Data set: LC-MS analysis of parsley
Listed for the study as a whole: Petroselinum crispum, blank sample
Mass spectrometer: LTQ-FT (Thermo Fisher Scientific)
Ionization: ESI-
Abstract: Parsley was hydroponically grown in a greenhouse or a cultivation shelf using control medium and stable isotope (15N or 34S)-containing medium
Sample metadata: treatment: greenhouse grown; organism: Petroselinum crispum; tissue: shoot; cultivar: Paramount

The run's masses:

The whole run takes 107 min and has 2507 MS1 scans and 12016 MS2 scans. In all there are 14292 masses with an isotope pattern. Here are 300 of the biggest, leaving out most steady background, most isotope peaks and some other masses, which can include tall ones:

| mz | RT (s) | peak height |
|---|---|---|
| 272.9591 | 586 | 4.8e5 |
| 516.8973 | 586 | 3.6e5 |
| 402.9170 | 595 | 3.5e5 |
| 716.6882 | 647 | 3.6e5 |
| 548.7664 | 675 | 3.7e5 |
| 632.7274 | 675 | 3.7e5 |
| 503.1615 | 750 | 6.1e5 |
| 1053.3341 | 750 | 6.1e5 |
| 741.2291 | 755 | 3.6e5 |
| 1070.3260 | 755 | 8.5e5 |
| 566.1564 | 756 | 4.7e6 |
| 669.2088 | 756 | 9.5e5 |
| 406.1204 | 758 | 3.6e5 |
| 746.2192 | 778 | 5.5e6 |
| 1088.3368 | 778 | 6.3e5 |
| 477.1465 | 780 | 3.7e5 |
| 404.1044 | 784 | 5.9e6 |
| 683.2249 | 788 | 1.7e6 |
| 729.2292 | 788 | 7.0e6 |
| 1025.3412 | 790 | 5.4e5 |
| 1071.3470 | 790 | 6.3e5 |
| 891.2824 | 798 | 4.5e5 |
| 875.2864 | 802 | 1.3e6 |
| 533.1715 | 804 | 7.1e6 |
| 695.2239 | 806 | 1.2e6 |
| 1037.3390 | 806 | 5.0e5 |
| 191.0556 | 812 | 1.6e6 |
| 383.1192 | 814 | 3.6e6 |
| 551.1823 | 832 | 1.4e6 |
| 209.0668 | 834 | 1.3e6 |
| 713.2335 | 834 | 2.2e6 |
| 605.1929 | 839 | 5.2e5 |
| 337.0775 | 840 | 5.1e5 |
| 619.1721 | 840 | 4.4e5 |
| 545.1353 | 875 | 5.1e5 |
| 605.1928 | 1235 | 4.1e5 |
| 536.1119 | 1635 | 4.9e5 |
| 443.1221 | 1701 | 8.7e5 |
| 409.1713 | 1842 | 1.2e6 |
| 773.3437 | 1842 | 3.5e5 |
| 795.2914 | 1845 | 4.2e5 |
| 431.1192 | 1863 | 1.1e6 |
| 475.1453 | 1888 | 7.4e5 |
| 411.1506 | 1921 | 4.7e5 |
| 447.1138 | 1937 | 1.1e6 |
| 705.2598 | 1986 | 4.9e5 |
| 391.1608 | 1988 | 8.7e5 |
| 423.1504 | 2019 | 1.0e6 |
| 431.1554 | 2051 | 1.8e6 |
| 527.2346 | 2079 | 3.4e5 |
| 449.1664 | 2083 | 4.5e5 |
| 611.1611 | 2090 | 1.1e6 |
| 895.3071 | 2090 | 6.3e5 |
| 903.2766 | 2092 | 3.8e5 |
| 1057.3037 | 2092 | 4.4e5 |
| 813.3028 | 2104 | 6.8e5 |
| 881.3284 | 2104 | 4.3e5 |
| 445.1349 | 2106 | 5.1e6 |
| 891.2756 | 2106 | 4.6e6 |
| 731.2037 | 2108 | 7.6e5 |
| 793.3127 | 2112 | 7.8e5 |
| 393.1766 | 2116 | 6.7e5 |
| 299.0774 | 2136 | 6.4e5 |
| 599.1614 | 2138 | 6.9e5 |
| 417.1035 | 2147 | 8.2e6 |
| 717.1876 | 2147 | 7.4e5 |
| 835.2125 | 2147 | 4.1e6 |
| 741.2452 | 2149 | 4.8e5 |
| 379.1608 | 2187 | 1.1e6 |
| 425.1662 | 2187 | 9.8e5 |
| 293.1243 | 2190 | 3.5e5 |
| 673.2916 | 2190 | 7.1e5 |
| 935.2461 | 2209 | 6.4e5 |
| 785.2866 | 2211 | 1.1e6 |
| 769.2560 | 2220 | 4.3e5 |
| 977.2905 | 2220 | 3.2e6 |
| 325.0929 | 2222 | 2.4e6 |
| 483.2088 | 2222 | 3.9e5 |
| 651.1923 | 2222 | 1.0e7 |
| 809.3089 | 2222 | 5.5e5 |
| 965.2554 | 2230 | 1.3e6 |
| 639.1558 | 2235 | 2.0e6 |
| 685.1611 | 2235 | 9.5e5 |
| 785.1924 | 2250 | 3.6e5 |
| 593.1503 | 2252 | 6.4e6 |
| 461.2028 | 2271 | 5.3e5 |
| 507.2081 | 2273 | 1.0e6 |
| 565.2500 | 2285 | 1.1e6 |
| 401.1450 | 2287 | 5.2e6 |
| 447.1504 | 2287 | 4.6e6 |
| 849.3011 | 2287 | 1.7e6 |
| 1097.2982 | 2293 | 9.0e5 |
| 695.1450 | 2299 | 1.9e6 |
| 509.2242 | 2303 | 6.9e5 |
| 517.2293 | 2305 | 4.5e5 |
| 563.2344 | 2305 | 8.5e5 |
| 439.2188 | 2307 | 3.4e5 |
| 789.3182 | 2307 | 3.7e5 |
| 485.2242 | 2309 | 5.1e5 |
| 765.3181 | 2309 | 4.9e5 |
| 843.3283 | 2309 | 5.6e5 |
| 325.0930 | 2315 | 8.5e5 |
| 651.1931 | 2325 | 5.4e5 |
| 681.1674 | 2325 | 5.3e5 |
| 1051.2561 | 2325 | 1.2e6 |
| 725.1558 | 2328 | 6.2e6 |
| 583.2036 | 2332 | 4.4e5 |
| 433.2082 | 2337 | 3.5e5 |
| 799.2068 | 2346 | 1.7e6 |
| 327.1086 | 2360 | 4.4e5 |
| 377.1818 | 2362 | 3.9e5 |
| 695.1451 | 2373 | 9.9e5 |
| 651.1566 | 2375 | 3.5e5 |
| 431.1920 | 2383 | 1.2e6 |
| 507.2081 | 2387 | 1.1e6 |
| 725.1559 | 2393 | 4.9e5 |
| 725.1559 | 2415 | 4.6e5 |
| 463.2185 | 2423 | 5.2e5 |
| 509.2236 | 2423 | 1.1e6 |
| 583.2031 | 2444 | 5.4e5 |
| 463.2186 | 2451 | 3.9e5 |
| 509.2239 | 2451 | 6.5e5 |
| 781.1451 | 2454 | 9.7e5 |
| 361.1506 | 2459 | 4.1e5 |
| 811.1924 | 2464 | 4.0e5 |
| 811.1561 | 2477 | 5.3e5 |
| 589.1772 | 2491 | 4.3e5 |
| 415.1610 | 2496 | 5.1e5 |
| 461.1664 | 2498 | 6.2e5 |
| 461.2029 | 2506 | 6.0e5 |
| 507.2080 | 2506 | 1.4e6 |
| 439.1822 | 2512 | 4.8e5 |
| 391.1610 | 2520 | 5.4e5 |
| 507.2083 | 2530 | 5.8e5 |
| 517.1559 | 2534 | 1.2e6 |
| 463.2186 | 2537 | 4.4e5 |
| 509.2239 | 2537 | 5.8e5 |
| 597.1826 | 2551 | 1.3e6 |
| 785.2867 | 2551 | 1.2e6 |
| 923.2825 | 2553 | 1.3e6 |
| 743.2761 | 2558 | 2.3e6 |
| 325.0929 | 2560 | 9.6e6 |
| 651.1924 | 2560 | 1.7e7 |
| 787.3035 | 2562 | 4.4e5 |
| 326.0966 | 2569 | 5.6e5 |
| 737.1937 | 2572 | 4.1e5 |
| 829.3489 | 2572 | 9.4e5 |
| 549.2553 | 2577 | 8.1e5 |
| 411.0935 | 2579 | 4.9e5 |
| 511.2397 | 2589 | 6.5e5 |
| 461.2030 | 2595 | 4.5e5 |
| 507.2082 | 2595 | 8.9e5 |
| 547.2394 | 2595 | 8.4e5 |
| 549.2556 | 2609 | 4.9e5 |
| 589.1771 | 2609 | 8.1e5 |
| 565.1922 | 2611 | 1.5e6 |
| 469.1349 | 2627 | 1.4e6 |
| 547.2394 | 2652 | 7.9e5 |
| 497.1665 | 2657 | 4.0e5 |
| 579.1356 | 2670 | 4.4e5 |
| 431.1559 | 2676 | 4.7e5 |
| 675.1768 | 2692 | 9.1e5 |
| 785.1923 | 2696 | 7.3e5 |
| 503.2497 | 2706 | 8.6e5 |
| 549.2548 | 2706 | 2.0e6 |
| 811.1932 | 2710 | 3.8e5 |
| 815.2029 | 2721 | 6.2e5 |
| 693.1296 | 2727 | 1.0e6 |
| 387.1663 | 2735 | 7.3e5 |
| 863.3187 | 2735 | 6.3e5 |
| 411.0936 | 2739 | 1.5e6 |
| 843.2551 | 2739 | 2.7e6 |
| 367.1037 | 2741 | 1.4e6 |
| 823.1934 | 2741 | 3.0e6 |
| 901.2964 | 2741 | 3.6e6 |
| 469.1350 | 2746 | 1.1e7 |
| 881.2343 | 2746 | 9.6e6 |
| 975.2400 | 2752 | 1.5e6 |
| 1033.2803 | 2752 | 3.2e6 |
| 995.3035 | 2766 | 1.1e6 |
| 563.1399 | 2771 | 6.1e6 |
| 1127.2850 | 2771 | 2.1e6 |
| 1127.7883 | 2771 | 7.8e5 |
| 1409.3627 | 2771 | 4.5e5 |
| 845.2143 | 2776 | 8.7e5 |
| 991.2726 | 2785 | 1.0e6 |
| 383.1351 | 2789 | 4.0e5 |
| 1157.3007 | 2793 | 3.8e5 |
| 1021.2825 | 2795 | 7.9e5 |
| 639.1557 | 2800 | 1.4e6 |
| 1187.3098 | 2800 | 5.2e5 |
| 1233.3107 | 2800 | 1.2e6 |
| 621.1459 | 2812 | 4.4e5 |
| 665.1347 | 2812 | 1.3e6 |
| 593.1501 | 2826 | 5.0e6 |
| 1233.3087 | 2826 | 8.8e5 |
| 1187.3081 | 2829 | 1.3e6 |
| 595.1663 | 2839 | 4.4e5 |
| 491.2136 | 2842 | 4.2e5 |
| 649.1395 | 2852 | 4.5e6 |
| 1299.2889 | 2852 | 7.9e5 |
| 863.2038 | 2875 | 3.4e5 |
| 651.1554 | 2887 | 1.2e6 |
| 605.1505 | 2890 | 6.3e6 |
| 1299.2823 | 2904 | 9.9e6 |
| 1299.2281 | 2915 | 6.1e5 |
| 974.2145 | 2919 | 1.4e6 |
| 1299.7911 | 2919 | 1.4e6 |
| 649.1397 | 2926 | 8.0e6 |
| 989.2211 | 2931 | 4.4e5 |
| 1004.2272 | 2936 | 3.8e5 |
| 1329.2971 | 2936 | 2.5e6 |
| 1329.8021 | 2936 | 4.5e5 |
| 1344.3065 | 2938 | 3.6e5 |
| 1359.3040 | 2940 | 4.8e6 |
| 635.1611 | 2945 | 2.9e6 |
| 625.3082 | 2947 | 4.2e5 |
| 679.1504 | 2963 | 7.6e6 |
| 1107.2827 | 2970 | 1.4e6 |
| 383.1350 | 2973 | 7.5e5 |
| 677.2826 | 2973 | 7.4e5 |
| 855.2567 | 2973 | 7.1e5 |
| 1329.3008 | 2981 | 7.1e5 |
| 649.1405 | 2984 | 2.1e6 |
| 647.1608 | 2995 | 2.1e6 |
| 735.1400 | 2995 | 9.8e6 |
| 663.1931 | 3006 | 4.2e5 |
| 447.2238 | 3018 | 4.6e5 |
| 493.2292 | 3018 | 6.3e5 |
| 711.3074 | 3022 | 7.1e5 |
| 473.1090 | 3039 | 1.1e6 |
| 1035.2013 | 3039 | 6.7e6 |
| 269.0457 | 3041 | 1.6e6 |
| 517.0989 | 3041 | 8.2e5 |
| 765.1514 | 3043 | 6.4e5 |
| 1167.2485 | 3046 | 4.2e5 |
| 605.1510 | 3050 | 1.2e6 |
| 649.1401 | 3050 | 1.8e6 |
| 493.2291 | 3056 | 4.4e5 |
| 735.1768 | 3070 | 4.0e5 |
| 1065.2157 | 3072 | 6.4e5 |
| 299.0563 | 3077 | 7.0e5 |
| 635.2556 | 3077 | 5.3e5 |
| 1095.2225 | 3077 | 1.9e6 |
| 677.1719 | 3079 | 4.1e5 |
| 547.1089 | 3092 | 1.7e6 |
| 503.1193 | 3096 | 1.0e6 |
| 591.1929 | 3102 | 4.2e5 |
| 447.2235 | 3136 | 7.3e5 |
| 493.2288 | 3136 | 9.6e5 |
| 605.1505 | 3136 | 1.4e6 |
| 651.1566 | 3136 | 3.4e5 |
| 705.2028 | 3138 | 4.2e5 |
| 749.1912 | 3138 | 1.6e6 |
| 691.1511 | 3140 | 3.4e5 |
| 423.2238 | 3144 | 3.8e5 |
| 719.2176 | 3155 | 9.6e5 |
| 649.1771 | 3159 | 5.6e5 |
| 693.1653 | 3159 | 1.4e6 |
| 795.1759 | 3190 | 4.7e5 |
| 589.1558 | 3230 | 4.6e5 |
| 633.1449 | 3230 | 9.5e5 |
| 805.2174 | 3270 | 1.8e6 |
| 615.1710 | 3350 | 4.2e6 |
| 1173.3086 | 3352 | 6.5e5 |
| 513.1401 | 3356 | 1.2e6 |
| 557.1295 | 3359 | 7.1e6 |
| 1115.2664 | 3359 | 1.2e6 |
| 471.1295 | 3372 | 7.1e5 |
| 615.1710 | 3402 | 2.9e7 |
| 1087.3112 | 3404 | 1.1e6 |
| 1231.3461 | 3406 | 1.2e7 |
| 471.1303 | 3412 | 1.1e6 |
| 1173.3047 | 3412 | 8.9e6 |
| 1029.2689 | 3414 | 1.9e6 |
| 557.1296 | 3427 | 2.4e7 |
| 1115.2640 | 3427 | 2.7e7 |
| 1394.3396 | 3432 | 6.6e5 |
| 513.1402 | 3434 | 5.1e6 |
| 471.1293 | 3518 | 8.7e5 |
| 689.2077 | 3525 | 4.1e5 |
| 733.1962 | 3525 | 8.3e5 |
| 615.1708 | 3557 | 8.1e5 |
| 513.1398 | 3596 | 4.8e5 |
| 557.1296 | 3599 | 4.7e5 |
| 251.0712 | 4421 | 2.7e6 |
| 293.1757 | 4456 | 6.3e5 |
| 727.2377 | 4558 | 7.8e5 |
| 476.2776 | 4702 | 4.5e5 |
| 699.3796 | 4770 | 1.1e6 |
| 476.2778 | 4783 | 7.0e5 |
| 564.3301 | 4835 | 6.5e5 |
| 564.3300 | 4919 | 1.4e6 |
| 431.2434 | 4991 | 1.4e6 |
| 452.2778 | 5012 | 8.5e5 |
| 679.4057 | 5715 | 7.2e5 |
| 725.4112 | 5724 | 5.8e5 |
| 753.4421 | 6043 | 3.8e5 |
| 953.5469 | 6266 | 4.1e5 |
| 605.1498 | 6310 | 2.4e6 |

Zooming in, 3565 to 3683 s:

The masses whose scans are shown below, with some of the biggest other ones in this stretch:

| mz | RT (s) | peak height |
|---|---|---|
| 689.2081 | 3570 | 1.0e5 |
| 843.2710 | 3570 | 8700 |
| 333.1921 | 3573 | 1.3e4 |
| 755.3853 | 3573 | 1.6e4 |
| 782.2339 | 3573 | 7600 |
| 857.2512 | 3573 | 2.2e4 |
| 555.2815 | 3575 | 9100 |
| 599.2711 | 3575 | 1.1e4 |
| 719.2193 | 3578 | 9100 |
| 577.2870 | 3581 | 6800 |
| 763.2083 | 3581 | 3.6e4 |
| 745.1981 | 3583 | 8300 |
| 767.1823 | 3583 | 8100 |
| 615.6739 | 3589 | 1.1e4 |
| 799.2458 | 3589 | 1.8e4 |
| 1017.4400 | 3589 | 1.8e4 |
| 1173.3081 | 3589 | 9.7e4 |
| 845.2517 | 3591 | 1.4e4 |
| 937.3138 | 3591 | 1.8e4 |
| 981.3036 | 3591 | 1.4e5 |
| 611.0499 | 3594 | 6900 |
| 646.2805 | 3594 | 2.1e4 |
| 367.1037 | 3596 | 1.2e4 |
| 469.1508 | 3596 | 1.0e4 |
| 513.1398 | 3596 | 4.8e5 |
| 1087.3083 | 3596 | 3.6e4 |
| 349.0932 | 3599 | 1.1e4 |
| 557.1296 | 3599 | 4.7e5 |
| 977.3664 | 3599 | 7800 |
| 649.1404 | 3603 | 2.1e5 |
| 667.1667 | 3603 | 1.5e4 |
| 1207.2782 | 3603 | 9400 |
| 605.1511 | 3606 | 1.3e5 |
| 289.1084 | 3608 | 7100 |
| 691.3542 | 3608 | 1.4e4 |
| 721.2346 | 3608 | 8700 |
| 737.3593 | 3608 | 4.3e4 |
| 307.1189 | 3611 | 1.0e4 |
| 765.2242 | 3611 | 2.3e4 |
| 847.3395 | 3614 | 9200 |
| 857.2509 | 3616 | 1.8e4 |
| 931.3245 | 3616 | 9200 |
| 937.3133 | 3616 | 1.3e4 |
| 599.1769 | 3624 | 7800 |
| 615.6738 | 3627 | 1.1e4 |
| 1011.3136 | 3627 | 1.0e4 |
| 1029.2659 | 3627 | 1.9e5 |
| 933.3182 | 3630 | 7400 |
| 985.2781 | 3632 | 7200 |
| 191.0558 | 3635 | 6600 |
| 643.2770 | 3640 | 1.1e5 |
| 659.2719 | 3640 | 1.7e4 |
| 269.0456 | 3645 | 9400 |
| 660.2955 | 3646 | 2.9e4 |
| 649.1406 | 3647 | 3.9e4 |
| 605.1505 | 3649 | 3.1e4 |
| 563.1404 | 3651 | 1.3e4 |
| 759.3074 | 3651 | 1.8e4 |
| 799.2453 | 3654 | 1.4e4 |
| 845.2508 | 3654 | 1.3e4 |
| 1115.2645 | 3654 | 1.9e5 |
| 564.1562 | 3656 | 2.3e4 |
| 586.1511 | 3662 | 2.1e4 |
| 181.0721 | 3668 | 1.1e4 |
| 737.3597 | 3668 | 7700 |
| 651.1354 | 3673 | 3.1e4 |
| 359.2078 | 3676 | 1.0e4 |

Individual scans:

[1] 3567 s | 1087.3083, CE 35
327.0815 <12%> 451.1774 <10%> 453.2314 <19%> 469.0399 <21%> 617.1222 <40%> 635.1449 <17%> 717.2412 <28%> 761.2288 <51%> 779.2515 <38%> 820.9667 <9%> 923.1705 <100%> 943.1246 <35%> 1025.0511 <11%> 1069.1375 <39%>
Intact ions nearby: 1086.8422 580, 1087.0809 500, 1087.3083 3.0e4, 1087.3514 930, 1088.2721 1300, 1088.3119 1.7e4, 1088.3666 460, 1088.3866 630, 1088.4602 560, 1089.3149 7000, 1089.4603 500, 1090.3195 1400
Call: Best ion formula, uncertain: C54H55O24-. This scan alone may not settle the call. (p = 0.76).
Assigned peaks:
  779.2515: C47H39O11-
  761.2288: C36H41O18-
  717.2412: C35H41O16-
  635.1449: C25H31O19-
  617.1222: C21H29O21-
  469.0399: C22H13O12-
  451.1774: C26H27O7-

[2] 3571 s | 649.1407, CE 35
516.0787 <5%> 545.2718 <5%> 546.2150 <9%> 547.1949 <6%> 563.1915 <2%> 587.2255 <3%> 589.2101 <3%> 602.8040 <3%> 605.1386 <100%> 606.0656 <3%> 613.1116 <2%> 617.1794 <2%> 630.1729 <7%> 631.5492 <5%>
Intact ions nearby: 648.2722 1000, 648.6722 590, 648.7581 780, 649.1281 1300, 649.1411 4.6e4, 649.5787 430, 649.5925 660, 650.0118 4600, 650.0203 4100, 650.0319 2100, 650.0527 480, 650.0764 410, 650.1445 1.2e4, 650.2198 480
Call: Best ion formula, uncertain: C29H29O17-. This scan alone may not settle the call. Much of the strong signal is not assigned to this ion.

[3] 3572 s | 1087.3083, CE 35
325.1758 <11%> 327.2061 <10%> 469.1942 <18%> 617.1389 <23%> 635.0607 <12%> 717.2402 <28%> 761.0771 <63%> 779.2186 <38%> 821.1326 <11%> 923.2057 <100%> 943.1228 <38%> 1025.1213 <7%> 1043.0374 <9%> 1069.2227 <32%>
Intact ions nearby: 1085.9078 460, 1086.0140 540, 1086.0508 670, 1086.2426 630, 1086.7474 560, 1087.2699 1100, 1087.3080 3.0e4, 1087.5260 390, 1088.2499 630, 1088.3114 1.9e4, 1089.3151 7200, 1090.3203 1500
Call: Best ion formula, uncertain: C54H55O24-. (p = 0.72).
Assigned peaks:
  923.2057: C47H39O20-
  821.1326: C42H29O18-
  779.2186: C39H39O17-
  717.2402: C35H41O16-
  635.0607: C19H23O24-
  617.1389: C25H29O18-

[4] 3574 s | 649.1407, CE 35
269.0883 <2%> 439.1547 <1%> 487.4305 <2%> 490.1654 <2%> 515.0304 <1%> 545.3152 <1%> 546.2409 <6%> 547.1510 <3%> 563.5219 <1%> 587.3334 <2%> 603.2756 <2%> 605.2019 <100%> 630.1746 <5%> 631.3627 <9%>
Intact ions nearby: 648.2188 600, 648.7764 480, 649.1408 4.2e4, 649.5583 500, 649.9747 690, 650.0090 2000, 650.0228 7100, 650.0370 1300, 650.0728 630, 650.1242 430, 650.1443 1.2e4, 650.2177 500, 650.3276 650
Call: Best ion formula, uncertain: C29H29O17-. This scan alone may not settle the call. Much of the strong signal is not assigned to this ion.

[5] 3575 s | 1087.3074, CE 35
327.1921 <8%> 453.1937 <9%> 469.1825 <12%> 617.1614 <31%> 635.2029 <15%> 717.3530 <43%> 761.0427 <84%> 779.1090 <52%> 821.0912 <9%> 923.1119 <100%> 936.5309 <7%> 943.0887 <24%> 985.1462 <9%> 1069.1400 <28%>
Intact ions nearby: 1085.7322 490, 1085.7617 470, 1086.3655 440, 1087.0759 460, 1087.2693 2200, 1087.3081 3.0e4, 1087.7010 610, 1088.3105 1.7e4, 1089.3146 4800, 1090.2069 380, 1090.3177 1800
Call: Best ion formula, uncertain: C54H55O24-. This scan alone may not settle the call.

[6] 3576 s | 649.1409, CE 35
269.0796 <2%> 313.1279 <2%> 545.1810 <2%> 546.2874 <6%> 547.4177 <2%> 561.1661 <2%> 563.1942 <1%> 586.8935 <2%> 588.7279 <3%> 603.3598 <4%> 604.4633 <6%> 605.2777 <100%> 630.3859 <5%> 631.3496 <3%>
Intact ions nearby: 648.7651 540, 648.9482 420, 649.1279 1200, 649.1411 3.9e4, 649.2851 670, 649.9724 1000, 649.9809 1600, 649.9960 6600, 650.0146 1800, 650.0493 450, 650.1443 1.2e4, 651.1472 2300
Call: Best ion formula, uncertain: C29H29O17-. This scan alone may not settle the call. Much of the strong signal is not assigned to this ion.

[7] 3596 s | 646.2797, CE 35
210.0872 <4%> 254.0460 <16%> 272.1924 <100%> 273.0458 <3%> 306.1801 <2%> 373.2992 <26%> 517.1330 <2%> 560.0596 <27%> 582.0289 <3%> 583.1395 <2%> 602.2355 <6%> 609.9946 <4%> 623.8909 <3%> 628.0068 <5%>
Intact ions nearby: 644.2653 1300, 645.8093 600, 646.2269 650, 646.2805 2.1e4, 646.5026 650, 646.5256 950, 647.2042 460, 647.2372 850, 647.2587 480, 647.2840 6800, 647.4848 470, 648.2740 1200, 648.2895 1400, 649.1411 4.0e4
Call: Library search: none. Ranked ion formulas (unconfirmed): C32H44N3O9S-, score 0.24.

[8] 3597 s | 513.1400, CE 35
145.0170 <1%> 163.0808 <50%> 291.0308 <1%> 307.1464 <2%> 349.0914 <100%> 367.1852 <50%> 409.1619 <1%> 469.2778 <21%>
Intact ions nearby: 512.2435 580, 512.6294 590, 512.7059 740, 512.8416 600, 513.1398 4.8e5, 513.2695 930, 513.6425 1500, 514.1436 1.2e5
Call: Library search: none. Ranked ion formulas (unconfirmed): C18H31N2O11P2-, score 0.16.

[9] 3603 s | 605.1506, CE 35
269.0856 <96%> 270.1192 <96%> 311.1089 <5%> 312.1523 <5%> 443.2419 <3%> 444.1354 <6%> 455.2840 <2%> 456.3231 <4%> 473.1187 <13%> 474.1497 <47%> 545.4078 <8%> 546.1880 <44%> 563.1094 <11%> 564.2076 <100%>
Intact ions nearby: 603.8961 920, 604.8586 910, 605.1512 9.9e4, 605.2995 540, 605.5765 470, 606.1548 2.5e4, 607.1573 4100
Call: The ion is C28H29O15-. This scan alone may not settle the call. Much of the strong signal is not assigned to this ion.

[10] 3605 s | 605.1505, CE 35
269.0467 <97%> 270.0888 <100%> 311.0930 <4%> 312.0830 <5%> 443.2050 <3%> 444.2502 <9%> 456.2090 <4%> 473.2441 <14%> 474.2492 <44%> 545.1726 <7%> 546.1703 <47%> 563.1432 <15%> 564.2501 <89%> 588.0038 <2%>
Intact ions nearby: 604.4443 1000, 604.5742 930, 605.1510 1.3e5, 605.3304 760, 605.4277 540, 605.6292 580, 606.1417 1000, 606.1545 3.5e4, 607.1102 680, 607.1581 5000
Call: Best ion formula, uncertain: C28H29O15-. (p = 0.68).
Structure candidates for C28H30O15 [M-H]-, most likely first:
  CC(=O)OC1C(Oc2cc(O)c3c(=O)cc(-c4ccc(O)cc4)oc3c2)OC(COC2OCC(O)(CO)C2O)C(O)C1O, p=10%
  CC(=O)OCC1OC(Oc2cc3c(c(O)c2C)C(=O)c2ccc(O)cc2C3=O)C(OC2OCC(O)C(O)C2O)C(O)C1O, p=6%
  6''-Acetylapiin, CC(=O)OCC1OC(Oc2cc(O)c3c(=O)cc(-c4ccc(O)cc4)oc3c2)C(OC2OCC(O)(CO)C2O)C(O)C1O, p=3%
  something else, p=81%
Assigned peaks:
  563.1432: C26H27O14- loss of C2H2O
  270.0888: C16H14O4-•
  269.0467: C15H9O5-

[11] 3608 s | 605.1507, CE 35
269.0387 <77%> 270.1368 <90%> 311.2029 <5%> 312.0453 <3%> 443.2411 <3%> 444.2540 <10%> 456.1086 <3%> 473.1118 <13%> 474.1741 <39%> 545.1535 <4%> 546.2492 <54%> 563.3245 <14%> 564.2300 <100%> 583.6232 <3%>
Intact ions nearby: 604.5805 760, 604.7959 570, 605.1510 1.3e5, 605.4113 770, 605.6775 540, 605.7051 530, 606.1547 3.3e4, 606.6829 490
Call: The ion is C28H29O15-. This scan alone may not settle the call. Much of the strong signal is not assigned to this ion.

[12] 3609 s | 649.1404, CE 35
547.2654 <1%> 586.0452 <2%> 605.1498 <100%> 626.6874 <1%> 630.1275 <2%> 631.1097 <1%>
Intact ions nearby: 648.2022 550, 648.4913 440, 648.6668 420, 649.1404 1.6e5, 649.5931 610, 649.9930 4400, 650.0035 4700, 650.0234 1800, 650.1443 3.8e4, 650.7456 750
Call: Best ion formula, uncertain: C29H29O17-. (p = 0.59).
Assigned peaks:
  605.1498: C28H29O15- loss of CO2

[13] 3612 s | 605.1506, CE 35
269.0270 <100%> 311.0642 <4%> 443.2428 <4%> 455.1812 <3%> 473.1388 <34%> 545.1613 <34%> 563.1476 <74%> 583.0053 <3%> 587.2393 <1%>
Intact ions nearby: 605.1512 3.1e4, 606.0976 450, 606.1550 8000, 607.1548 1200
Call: The ion is C28H29O15-. This scan alone may not settle the call.

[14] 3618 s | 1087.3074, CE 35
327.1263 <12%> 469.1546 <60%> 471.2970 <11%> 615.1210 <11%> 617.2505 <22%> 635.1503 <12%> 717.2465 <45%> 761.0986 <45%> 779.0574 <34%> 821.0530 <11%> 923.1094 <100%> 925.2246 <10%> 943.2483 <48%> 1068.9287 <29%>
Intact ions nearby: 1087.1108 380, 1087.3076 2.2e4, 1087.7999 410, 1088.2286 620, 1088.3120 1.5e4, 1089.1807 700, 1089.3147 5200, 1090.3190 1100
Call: Best ion formula, uncertain: C54H55O24-.

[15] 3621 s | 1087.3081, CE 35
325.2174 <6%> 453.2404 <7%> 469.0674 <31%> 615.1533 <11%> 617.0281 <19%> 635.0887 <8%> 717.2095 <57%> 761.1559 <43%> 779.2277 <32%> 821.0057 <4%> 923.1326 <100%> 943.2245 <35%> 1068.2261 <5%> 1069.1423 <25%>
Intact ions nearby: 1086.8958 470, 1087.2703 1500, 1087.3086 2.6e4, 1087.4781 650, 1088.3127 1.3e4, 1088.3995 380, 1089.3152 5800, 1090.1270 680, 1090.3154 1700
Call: Best ion formula, uncertain: C54H55O24-. (p = 0.57).
Assigned peaks:
  779.2277: C32H43O22-
  761.1559: C34H33O20-
  717.2095: C27H41O22-
  635.0887: C27H23O18-
  617.0281: C22H17O21-
  615.1533: C33H27O12-
  325.2174: C22H29O2-

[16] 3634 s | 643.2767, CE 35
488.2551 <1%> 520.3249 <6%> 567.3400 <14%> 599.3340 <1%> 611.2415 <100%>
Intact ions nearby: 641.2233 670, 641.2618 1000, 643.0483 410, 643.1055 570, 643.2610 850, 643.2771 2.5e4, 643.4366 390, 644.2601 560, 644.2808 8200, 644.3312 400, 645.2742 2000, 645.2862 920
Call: Best ion formula, uncertain: C35H39N4O8-.

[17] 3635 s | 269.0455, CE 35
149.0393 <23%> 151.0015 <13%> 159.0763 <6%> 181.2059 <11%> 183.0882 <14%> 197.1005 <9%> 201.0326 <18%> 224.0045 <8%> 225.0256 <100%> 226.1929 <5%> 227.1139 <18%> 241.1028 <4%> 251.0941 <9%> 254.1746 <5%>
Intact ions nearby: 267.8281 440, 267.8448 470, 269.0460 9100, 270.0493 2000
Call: Best ion formula, uncertain: C15H9O5-. Much of the strong signal is not assigned to this ion.

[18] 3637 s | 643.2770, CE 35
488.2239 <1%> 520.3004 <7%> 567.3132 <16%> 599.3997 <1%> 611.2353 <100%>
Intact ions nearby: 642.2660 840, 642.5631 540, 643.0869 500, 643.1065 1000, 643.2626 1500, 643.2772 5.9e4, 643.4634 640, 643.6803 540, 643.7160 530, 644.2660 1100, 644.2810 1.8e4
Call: Best ion formula, uncertain: C35H39N4O8-. This scan alone may not settle the call.

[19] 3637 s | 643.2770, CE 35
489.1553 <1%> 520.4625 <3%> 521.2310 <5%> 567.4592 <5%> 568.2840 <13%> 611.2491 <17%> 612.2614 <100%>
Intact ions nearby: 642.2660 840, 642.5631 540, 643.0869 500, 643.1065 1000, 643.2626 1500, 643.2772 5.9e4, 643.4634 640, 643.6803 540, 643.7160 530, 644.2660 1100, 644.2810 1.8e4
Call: Best ion formula, uncertain: C35H39N4O8-. (p = 0.59).
Assigned peaks:
  612.2614: C34H36N4O7-•
  611.2491: C34H35N4O7- loss of CH4O
  568.2840: C34H38N3O5- loss of CHNO3
  521.2310: C29H33N2O7-

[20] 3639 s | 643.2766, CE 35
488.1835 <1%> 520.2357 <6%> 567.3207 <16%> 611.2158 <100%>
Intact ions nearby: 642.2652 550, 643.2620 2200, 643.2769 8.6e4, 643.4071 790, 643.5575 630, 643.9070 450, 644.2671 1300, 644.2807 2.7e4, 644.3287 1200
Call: Best ion formula, uncertain: C35H39N4O8-. This scan alone may not settle the call. Much of the strong signal is not assigned to this ion.

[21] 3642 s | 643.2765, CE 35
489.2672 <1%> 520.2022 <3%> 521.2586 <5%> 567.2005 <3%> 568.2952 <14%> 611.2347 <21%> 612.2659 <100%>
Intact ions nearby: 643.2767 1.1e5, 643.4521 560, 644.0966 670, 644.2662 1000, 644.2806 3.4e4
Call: Best ion formula, uncertain: C35H39N4O8-. This scan alone may not settle the call.

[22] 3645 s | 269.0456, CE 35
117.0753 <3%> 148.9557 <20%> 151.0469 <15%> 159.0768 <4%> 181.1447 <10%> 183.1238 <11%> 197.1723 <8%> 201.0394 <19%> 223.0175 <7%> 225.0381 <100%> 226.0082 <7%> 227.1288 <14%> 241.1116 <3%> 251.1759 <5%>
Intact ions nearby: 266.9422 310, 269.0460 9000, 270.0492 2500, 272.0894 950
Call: Best ion formula, uncertain: C15H9O5-. This scan alone may not settle the call. Much of the strong signal is not assigned to this ion.

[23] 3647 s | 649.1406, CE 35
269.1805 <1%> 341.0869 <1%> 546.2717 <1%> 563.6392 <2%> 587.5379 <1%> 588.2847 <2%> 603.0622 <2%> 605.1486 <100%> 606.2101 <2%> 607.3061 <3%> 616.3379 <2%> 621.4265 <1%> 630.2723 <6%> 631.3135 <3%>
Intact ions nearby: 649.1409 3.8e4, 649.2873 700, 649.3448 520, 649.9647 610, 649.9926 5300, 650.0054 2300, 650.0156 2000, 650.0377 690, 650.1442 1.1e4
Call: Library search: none. Ranked ion formulas (unconfirmed): C29H29O17-, score 0.64.

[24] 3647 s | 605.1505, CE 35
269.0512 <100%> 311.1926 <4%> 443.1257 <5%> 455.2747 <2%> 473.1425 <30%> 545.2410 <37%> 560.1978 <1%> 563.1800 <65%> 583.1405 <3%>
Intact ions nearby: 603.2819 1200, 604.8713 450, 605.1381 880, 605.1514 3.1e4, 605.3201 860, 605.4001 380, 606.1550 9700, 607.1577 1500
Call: Best ion formula, uncertain: C28H29O15-. This scan alone may not settle the call.

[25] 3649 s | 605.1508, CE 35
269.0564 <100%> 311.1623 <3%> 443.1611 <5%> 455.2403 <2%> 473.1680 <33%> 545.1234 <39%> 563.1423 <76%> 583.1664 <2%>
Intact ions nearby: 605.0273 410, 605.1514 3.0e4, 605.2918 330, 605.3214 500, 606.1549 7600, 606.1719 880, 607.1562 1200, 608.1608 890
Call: Best ion formula, uncertain: C28H29O15-. This scan alone may not settle the call. Much of the strong signal is not assigned to this ion.

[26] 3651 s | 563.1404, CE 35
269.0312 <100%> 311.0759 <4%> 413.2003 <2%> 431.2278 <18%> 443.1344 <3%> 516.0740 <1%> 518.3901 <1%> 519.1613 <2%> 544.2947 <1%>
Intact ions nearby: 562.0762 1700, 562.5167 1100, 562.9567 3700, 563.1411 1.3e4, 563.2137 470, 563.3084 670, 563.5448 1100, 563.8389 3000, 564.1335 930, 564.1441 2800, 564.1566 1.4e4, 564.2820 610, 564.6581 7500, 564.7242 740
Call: The ion is C26H27O14-. This scan alone may not settle the call. (p = 0.97).
Assigned peaks:
  311.0759: C14H15O8-
  269.0312: C11H9O8-

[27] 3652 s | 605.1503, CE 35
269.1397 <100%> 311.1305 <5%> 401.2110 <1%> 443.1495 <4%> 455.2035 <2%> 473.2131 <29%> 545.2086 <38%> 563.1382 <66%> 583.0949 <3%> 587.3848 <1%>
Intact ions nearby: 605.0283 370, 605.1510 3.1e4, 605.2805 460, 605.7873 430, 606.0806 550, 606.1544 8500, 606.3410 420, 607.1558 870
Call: Best ion formula, uncertain: C28H29O15-. This scan alone may not settle the call. (p = 0.70).
Assigned peaks:
  563.1382: C26H27O14- loss of C2H2O
  269.1397: C14H21O5-

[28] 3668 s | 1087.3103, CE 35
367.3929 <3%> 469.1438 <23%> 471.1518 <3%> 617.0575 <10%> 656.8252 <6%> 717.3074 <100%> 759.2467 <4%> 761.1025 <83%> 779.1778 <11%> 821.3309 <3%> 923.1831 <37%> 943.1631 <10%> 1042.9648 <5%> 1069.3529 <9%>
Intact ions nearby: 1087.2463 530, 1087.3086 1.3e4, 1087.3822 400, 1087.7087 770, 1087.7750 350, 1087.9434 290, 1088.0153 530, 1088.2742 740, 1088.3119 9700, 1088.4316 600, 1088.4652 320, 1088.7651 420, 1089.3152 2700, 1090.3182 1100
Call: Best ion formula, uncertain: C54H55O24-. This scan alone may not settle the call. (p = 0.79).
Assigned peaks:
  759.2467: C44H39O12-
  717.3074: C44H45O9-
  617.0575: C30H17O15-
  469.1438: C32H21O4-

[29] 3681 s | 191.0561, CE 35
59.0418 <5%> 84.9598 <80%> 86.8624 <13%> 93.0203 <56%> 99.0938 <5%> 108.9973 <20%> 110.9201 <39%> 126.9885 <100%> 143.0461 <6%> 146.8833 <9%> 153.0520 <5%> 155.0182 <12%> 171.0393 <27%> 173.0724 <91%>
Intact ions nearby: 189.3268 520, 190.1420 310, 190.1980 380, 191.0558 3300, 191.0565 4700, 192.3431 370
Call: Best ion formula, uncertain: C7H11O6-. Much of the strong signal is not assigned to this ion.

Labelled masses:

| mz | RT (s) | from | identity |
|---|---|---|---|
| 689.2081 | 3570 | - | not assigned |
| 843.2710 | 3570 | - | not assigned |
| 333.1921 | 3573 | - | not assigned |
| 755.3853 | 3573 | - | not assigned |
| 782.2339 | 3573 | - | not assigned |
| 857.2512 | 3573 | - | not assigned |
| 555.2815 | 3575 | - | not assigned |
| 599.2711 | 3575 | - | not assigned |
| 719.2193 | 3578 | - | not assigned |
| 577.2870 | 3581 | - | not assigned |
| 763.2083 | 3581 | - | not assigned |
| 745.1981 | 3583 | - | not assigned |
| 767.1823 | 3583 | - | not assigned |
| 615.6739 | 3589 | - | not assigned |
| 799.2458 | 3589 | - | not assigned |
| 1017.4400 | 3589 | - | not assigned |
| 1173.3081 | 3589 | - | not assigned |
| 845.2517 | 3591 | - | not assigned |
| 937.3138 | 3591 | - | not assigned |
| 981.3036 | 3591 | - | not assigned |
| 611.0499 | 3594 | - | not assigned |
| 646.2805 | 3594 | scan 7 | not assigned |
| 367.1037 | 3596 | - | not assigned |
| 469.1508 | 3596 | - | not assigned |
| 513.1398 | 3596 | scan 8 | not assigned |
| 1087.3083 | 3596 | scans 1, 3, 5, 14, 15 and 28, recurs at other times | tentatively C54H55O24- (perhaps background, or a peak's tail) |
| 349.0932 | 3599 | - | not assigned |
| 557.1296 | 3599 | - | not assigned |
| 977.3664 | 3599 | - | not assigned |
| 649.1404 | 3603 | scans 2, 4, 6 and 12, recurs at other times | tentatively C29H29O17- (the spectrum may be mixed) (perhaps background, or a peak's tail) |
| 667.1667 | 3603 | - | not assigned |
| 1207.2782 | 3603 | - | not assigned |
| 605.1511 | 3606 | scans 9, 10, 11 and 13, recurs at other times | probably C28H29O15- (the spectrum may be mixed) (perhaps background, or a peak's tail) |
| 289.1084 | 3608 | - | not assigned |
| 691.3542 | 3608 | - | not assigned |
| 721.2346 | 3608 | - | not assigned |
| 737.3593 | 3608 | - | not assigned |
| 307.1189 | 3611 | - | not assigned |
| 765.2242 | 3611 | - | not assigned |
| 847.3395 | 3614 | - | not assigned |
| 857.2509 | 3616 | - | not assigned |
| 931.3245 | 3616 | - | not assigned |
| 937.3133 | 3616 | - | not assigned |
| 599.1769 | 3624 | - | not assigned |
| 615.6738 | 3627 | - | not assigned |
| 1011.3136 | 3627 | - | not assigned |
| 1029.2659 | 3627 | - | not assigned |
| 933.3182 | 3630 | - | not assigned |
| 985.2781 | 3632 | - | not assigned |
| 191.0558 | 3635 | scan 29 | tentatively C7H11O6- (the spectrum may be mixed) |
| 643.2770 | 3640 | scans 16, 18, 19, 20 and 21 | tentatively C35H39N4O8- |
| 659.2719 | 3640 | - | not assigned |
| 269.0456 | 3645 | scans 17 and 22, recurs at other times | tentatively C15H9O5- (the spectrum may be mixed) (perhaps background, or a peak's tail) |
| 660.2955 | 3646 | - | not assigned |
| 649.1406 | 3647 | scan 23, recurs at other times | not assigned (perhaps background, or a peak's tail) |
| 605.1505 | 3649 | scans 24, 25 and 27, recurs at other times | tentatively C28H29O15- (perhaps background, or a peak's tail) |
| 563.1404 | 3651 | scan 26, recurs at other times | probably C26H27O14- (perhaps background, or a peak's tail) |
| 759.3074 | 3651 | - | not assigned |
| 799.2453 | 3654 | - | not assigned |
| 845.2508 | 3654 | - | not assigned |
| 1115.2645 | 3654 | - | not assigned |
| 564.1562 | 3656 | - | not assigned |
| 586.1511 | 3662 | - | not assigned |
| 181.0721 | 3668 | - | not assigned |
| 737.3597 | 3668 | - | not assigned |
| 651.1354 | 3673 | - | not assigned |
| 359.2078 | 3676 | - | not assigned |